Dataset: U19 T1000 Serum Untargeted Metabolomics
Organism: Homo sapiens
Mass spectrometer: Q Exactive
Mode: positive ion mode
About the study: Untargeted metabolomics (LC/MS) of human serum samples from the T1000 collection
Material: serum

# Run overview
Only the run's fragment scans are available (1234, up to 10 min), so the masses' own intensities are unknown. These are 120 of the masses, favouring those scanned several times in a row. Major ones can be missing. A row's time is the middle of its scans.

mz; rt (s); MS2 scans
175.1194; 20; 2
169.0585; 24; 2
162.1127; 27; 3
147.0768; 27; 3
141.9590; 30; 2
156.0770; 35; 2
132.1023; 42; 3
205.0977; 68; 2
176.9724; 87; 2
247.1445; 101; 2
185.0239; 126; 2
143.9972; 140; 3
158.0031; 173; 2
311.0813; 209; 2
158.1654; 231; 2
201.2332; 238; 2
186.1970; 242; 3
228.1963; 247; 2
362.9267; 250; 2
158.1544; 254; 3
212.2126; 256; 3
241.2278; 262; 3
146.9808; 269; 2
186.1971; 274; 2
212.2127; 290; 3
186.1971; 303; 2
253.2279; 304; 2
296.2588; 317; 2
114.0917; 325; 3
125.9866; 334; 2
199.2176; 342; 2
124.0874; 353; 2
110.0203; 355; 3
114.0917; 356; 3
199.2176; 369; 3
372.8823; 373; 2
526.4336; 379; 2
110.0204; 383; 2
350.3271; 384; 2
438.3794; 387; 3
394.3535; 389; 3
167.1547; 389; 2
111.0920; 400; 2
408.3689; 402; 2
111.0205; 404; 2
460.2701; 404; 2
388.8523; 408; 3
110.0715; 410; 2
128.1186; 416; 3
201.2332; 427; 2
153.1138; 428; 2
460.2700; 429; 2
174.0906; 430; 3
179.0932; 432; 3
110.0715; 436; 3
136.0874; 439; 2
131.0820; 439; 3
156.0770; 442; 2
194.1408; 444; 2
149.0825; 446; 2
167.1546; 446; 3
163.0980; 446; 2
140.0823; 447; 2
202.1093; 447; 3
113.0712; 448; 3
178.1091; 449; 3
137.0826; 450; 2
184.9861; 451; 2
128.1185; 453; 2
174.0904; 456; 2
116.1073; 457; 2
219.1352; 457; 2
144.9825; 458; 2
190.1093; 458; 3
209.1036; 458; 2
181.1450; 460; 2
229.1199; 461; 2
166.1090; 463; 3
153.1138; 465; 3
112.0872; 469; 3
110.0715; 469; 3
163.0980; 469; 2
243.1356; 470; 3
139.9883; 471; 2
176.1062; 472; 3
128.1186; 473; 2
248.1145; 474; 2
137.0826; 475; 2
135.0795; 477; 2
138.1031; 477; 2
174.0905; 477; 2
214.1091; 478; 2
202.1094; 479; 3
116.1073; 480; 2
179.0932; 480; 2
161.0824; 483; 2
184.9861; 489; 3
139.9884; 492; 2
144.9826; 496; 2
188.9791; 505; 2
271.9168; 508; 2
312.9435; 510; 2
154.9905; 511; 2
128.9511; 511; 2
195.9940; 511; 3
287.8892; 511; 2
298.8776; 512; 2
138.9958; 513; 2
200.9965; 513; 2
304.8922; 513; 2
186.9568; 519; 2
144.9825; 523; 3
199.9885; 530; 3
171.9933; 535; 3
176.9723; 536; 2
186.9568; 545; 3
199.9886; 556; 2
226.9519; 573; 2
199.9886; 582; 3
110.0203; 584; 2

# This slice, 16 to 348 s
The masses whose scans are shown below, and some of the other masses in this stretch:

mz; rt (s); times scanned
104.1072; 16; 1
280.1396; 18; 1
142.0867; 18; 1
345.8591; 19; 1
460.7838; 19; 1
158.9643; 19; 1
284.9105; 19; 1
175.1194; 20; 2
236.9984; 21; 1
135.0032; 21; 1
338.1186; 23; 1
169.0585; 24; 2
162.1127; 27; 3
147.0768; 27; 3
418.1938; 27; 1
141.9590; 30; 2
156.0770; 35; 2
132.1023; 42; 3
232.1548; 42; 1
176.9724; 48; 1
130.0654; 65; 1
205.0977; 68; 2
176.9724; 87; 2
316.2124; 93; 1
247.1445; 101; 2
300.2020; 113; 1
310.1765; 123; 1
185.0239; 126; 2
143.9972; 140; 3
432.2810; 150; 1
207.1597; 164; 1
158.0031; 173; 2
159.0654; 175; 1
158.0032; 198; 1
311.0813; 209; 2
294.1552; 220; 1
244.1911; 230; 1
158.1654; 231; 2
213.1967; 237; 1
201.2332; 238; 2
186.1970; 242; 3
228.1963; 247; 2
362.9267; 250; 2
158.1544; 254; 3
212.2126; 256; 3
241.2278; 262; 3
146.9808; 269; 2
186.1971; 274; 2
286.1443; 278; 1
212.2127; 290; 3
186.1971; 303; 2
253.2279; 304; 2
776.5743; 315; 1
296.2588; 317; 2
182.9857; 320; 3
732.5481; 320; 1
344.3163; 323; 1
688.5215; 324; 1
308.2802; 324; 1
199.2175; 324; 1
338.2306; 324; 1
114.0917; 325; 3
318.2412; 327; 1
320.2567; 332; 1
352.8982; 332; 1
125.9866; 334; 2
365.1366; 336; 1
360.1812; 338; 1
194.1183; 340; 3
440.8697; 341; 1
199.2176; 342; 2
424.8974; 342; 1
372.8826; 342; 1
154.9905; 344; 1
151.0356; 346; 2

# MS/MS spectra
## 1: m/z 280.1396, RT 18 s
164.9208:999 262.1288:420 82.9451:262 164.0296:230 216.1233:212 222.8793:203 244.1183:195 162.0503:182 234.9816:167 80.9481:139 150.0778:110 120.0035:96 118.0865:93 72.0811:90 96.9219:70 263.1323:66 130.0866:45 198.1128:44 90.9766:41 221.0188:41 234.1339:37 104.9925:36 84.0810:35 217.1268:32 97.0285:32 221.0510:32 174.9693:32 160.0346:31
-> Likely formula C11H21NO7 ([M+H]+, ion C11H22NO7+). Much of the strong signal is not assigned to this ion.

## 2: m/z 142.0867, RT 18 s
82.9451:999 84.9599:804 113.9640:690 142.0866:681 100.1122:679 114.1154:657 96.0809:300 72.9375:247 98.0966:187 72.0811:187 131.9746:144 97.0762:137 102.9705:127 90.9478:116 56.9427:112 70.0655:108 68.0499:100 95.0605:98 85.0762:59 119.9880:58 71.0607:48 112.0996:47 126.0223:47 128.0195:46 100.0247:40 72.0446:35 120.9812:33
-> Likely formula C7H11NO2 ([M+H]+, ion C7H12NO2+). Much of the strong signal is not assigned to this ion.

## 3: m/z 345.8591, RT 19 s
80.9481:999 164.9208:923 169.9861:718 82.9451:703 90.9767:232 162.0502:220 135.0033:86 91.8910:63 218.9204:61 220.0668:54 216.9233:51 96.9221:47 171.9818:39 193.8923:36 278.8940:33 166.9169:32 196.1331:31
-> Reads as inorganic or metal-containing ion. Confidence 0.80.

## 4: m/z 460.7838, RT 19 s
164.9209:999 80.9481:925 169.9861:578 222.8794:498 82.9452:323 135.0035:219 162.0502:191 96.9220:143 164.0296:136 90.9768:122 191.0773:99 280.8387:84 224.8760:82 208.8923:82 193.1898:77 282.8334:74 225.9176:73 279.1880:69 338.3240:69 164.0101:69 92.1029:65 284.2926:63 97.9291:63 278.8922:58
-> Reads as inorganic or metal-containing ion. Confidence 0.80.

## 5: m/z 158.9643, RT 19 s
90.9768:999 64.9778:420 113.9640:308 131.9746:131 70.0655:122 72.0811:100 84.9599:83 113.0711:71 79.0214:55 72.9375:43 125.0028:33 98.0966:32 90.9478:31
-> Reads as salt cluster ion. This scan alone may not settle the call. Confidence 0.78.

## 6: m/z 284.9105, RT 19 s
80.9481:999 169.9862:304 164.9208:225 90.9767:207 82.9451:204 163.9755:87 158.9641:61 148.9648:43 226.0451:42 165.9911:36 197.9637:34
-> Reads as inorganic or metal-containing ion. Confidence 0.80.

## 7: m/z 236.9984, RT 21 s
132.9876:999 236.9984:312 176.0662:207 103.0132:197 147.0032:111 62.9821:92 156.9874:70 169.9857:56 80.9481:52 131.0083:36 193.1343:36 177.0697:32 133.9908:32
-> Ion formula probably C9H10KO3S+. This ion alone may not settle the call. Much of the strong signal is not assigned to this ion.

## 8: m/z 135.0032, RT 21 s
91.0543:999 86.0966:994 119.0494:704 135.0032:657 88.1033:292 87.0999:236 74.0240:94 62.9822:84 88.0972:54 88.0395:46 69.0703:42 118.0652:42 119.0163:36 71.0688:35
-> No confident match or formula.

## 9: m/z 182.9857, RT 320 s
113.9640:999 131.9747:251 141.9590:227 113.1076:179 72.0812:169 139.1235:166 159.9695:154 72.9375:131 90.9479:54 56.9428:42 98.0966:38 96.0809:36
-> Reads as inorganic or metal-containing ion. Confidence 0.80.

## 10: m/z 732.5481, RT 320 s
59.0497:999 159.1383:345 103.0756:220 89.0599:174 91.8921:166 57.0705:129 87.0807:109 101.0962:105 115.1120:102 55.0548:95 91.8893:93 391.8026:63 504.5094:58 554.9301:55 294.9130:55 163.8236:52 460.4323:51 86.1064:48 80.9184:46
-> Likely formula C36H74O13 ([M+NH4]+, ion C36H78NO13+). Confidence 0.89.
Peaks:
- 159.1383 C9H19O2+
- 115.1120 C7H15O+
- 103.0756 C5H11O2+
- 101.0962 C6H13O+
- 89.0599 C4H9O2+
- 87.0807 C5H11O+
- 59.0497 C3H7O+
- 57.0705 C4H9+
- 55.0548 C4H7+

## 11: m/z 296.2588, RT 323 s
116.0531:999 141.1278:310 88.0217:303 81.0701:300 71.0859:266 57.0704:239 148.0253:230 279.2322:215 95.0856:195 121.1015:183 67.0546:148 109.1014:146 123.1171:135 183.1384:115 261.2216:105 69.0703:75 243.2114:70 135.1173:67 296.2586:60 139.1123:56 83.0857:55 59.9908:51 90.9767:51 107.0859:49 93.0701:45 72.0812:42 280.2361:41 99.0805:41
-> Ion formula C18H34NO2+; adduct and structure open. Confidence 1.00.
Peaks:
- 296.2586 precursor
- 279.2322 C18H31O2+ (loss of NH3)
- 261.2216 C18H29O+ (loss of H2O + NH3)
- 243.2114 C18H27+ (loss of 2 H2O + NH3)
- 183.1384 C11H19O2+ (loss of C7H15N)
- 141.1278 C9H17O+ (loss of C9H17NO)
- 139.1123 C9H15O+ (loss of C9H19NO)
- 135.1173 C10H15+ (loss of C8H19NO2)
- 123.1171 C9H15+ (loss of C9H19NO2)
- 121.1015 C9H13+ (loss of C9H21NO2)
- 109.1014 C8H13+ (loss of C10H21NO2)
- 107.0859 C8H11+ (loss of C10H23NO2)
- 99.0805 C6H11O+ (loss of C12H23NO)
- 95.0856 C7H11+
- 93.0701 C7H9+
- 83.0857 C6H11+
- 81.0701 C6H9+
- 72.0812 C4H10N+
- 71.0859 C5H11+
- 69.0703 C5H9+
- 67.0546 C5H7+
- 57.0704 C4H9+

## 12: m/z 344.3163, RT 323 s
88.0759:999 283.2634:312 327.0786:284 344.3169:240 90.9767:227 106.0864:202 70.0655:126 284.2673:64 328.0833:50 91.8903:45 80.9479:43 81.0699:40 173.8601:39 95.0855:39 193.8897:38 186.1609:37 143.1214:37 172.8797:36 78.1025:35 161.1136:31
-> Tentatively N,N-bis(2-hydroxyethyl)hexadecanamide, CCCCCCCCCCCCCCCC(=O)N(CCO)CCO or a related isomer (C20H41NO3, [M+H]+). Confidence 0.56. Class: Fatty Acyls.
Peaks:
- 344.3169 precursor
- 283.2634 C18H35O2+ (loss of C2H7NO)
- 106.0864 C4H12NO2+
- 88.0759 C4H10NO+
- 81.0699 C6H9+
- 70.0655 C4H8N+

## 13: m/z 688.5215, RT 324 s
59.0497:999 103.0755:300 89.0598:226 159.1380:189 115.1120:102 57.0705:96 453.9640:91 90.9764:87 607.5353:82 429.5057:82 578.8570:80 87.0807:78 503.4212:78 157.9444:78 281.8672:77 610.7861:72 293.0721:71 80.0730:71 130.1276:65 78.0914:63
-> Likely formula C34H70O12 ([M+NH4]+, ion C34H74NO12+). Confidence 0.85.
Peaks:
- 293.0721 C7H17O12+
- 159.1380 C9H19O2+
- 115.1120 C7H15O+
- 103.0755 C5H11O2+
- 89.0598 C4H9O2+
- 87.0807 C5H11O+
- 59.0497 C3H7O+
- 57.0705 C4H9+

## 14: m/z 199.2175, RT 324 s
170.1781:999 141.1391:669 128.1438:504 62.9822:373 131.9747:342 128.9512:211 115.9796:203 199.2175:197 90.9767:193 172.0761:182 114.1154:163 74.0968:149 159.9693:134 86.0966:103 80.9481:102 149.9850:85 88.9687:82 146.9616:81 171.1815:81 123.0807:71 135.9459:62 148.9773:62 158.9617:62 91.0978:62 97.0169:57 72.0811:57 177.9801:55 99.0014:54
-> Fragments with one fitting formula: 141.1391 C8H17N2+, 128.1438 C8H18N+, 86.0966 C5H12N+, 74.0968 C4H12N+, 72.0811 C4H10N+. Tentative formulas, best first: C12H27N2+, score 0.26.

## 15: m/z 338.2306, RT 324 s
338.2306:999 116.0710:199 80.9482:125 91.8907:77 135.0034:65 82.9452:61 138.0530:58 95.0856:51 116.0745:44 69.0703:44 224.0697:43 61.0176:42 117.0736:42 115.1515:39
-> Fragments with one fitting formula: 116.0710 C5H10NO2+, 95.0856 C7H11+, 69.0703 C5H9+.

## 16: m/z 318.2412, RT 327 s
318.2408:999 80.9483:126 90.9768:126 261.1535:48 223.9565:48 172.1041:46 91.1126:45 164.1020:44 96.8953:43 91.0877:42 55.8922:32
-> Ion formula probably C18H33NNaO2+. This ion alone may not settle the call.

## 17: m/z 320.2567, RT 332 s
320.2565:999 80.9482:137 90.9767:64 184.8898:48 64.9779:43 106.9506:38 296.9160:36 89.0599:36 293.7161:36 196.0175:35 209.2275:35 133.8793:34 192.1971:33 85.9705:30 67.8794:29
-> Ion formula C18H35NNaO2+; adduct and structure open. This ion alone may not settle the call.

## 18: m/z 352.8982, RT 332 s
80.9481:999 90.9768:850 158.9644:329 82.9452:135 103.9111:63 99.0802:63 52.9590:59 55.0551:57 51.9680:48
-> Reads as inorganic or metal-containing ion. Confidence 0.80.

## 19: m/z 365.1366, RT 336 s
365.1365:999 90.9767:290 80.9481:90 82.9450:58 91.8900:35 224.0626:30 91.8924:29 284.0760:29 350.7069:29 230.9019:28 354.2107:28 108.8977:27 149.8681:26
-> Ion formula C20H22NaO5+; adduct and structure open. This ion alone may not settle the call.

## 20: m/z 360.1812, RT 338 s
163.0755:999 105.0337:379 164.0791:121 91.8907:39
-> [M+NH4]+ of C20H22O5; best candidate, uncertain: Di(propylene glycol) dibenzoate, CC(COCC(C)OC(=O)c1ccccc1)OC(=O)c1ccccc1. Confidence 0.55.
Peaks:
- 163.0755 C10H11O2+ (loss of C10H15NO3)
- 105.0337 C7H5O+
Candidates for C20H22O5 [M+NH4]+, with the chance of each:
- Di(propylene glycol) dibenzoate, CC(COCC(C)OC(=O)c1ccccc1)OC(=O)c1ccccc1, p=55%
- 2-(2-benzoyloxypropoxy)propyl benzoate, CC(COC(=O)c1ccccc1)OCC(C)OC(=O)c1ccccc1, p=14%
- 2-(1-benzoyloxypropan-2-yloxy)propyl benzoate, CC(COC(=O)c1ccccc1)OC(C)COC(=O)c1ccccc1, p=6%
- 3-(3-benzoyloxypropoxy)propyl benzoate, O=C(OCCCOCCCOC(=O)c1ccccc1)c1ccccc1, p=4%
- other, p=21%

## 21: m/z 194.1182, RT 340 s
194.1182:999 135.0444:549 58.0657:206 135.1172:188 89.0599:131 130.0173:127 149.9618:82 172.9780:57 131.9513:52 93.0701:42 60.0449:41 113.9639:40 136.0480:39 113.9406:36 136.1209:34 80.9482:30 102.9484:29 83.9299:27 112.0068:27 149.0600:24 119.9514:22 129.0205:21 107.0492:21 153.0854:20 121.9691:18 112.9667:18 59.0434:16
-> Ion formula probably C11H16NO2+. Confidence 0.80.
Peaks:
- 194.1182 precursor
- 149.0600 C9H9O2+ (loss of C2H7N)
- 135.1172 C10H15+ (loss of CHNO2)
- 135.0444 C8H7O2+ (loss of C3H9N)
- 93.0701 C7H9+ (loss of C4H7NO2)
- 60.0449 C2H6NO+ (loss of C9H10O)
- 58.0657 C3H8N+ (loss of C8H8O2)

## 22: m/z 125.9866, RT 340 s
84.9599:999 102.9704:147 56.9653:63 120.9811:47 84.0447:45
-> Likely calcium adduct ion: CaC3H4NO2+. Confidence 0.65.

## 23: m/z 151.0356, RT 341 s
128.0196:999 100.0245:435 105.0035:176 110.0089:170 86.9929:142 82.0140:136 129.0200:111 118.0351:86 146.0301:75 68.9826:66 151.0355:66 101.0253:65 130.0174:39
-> Likely magnesium adduct ion: MgC5H7N2O2+. Confidence 0.79.

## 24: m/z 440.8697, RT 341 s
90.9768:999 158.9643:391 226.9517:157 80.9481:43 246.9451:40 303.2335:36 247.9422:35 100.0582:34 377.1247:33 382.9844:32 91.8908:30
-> Reads as inorganic or metal-containing ion. Confidence 0.80.

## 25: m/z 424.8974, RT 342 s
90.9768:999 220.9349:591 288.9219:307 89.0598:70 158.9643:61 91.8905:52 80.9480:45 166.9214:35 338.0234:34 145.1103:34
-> Reads as inorganic or metal-containing ion. This scan alone may not settle the call. Confidence 0.78.

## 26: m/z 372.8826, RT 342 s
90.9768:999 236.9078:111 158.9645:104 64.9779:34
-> Reads as inorganic or metal-containing ion. Confidence 0.80.

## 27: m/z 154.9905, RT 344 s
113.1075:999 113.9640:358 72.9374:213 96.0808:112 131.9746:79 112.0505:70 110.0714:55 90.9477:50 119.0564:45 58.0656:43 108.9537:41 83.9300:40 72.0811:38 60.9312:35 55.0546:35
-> Reads as inorganic or metal-containing ion. Confidence 0.80.

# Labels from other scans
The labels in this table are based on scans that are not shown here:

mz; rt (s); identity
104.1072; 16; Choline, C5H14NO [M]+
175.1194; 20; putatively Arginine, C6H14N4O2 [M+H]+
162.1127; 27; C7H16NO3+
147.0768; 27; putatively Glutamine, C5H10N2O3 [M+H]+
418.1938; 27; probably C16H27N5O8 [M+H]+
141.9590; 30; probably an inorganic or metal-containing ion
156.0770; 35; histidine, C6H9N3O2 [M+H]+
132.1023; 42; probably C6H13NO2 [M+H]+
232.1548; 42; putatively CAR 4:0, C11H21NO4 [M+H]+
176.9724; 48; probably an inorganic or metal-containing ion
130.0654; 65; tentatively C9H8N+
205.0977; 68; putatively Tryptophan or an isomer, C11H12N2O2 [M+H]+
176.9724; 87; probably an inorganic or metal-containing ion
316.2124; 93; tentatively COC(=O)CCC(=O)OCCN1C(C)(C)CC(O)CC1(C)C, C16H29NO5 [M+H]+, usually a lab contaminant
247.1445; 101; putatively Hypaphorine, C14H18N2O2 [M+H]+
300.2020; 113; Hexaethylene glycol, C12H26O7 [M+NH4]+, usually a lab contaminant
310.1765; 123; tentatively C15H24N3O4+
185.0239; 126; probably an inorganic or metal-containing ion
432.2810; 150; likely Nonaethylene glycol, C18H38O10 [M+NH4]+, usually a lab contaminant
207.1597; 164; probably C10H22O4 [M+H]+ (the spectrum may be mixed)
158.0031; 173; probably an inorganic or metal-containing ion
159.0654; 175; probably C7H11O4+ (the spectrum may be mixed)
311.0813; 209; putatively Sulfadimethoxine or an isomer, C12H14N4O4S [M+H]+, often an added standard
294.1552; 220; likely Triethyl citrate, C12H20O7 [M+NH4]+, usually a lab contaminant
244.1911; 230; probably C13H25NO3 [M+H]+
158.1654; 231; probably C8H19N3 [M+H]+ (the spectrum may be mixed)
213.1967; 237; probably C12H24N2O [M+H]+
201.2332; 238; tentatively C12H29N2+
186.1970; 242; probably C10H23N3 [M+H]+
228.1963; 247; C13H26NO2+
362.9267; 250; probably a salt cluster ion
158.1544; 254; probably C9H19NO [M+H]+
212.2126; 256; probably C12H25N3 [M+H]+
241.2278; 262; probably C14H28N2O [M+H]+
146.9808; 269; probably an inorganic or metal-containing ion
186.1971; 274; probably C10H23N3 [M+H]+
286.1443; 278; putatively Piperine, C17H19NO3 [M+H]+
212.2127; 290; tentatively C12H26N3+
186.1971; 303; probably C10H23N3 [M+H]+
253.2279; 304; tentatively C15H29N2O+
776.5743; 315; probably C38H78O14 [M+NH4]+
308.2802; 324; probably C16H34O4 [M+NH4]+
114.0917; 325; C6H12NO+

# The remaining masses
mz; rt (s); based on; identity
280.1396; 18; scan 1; probably C11H21NO7 [M+H]+ (the spectrum may be mixed)
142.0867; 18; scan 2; probably C7H11NO2 [M+H]+ (the spectrum may be mixed)
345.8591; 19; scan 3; probably an inorganic or metal-containing ion
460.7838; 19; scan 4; probably an inorganic or metal-containing ion
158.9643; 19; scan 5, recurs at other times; probably a salt cluster ion (perhaps background, or a peak's tail)
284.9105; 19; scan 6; probably an inorganic or metal-containing ion
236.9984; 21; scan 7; tentatively C9H10KO3S+ (the spectrum may be mixed)
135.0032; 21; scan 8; unlabelled
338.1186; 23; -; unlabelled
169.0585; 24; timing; probably [M+Na]+ of the molecule that gives 147.0768 (putatively Glutamine)
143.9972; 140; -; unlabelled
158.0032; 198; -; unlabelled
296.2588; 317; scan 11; C18H34NO2+
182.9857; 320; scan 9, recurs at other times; probably an inorganic or metal-containing ion (perhaps background, or a peak's tail)
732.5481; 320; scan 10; probably C36H74O13 [M+NH4]+
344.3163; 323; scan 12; tentatively N,N-bis(2-hydroxyethyl)hexadecanamide or an isomer, C20H41NO3 [M+H]+, usually a lab contaminant
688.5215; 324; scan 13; probably C34H70O12 [M+NH4]+
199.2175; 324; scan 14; unlabelled
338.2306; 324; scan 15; unlabelled
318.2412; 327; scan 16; tentatively C18H33NNaO2+
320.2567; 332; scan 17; probably C18H35NNaO2+
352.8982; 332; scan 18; probably an inorganic or metal-containing ion
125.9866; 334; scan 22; probably a calcium adduct ion
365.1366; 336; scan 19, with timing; probably [M+Na]+ of the molecule that gives 360.1812 (tentatively Di(propylene glycol) dibenzoate), usually a lab contaminant
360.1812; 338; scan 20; tentatively Di(propylene glycol) dibenzoate, C20H22O5 [M+NH4]+, usually a lab contaminant
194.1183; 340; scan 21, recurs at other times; tentatively C11H16NO2+ (perhaps background, or a peak's tail)
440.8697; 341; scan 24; probably an inorganic or metal-containing ion
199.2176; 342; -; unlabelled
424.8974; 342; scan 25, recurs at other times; probably an inorganic or metal-containing ion (perhaps background, or a peak's tail)
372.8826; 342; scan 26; probably an inorganic or metal-containing ion
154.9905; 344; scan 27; probably an inorganic or metal-containing ion
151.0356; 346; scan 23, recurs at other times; probably a magnesium adduct ion (perhaps background, or a peak's tail)

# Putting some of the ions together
- At 27 s, 2 masses probably come from one molecule, putatively Glutamine (C5H10N2O3): 147.0768 [M+H]+ and 169.0585 [M+Na]+.
- At 338 s, 2 masses probably come from one molecule, tentatively Di(propylene glycol) dibenzoate (C20H22O5), usually a lab contaminant: 360.1812 [M+NH4]+ and 365.1366 [M+Na]+.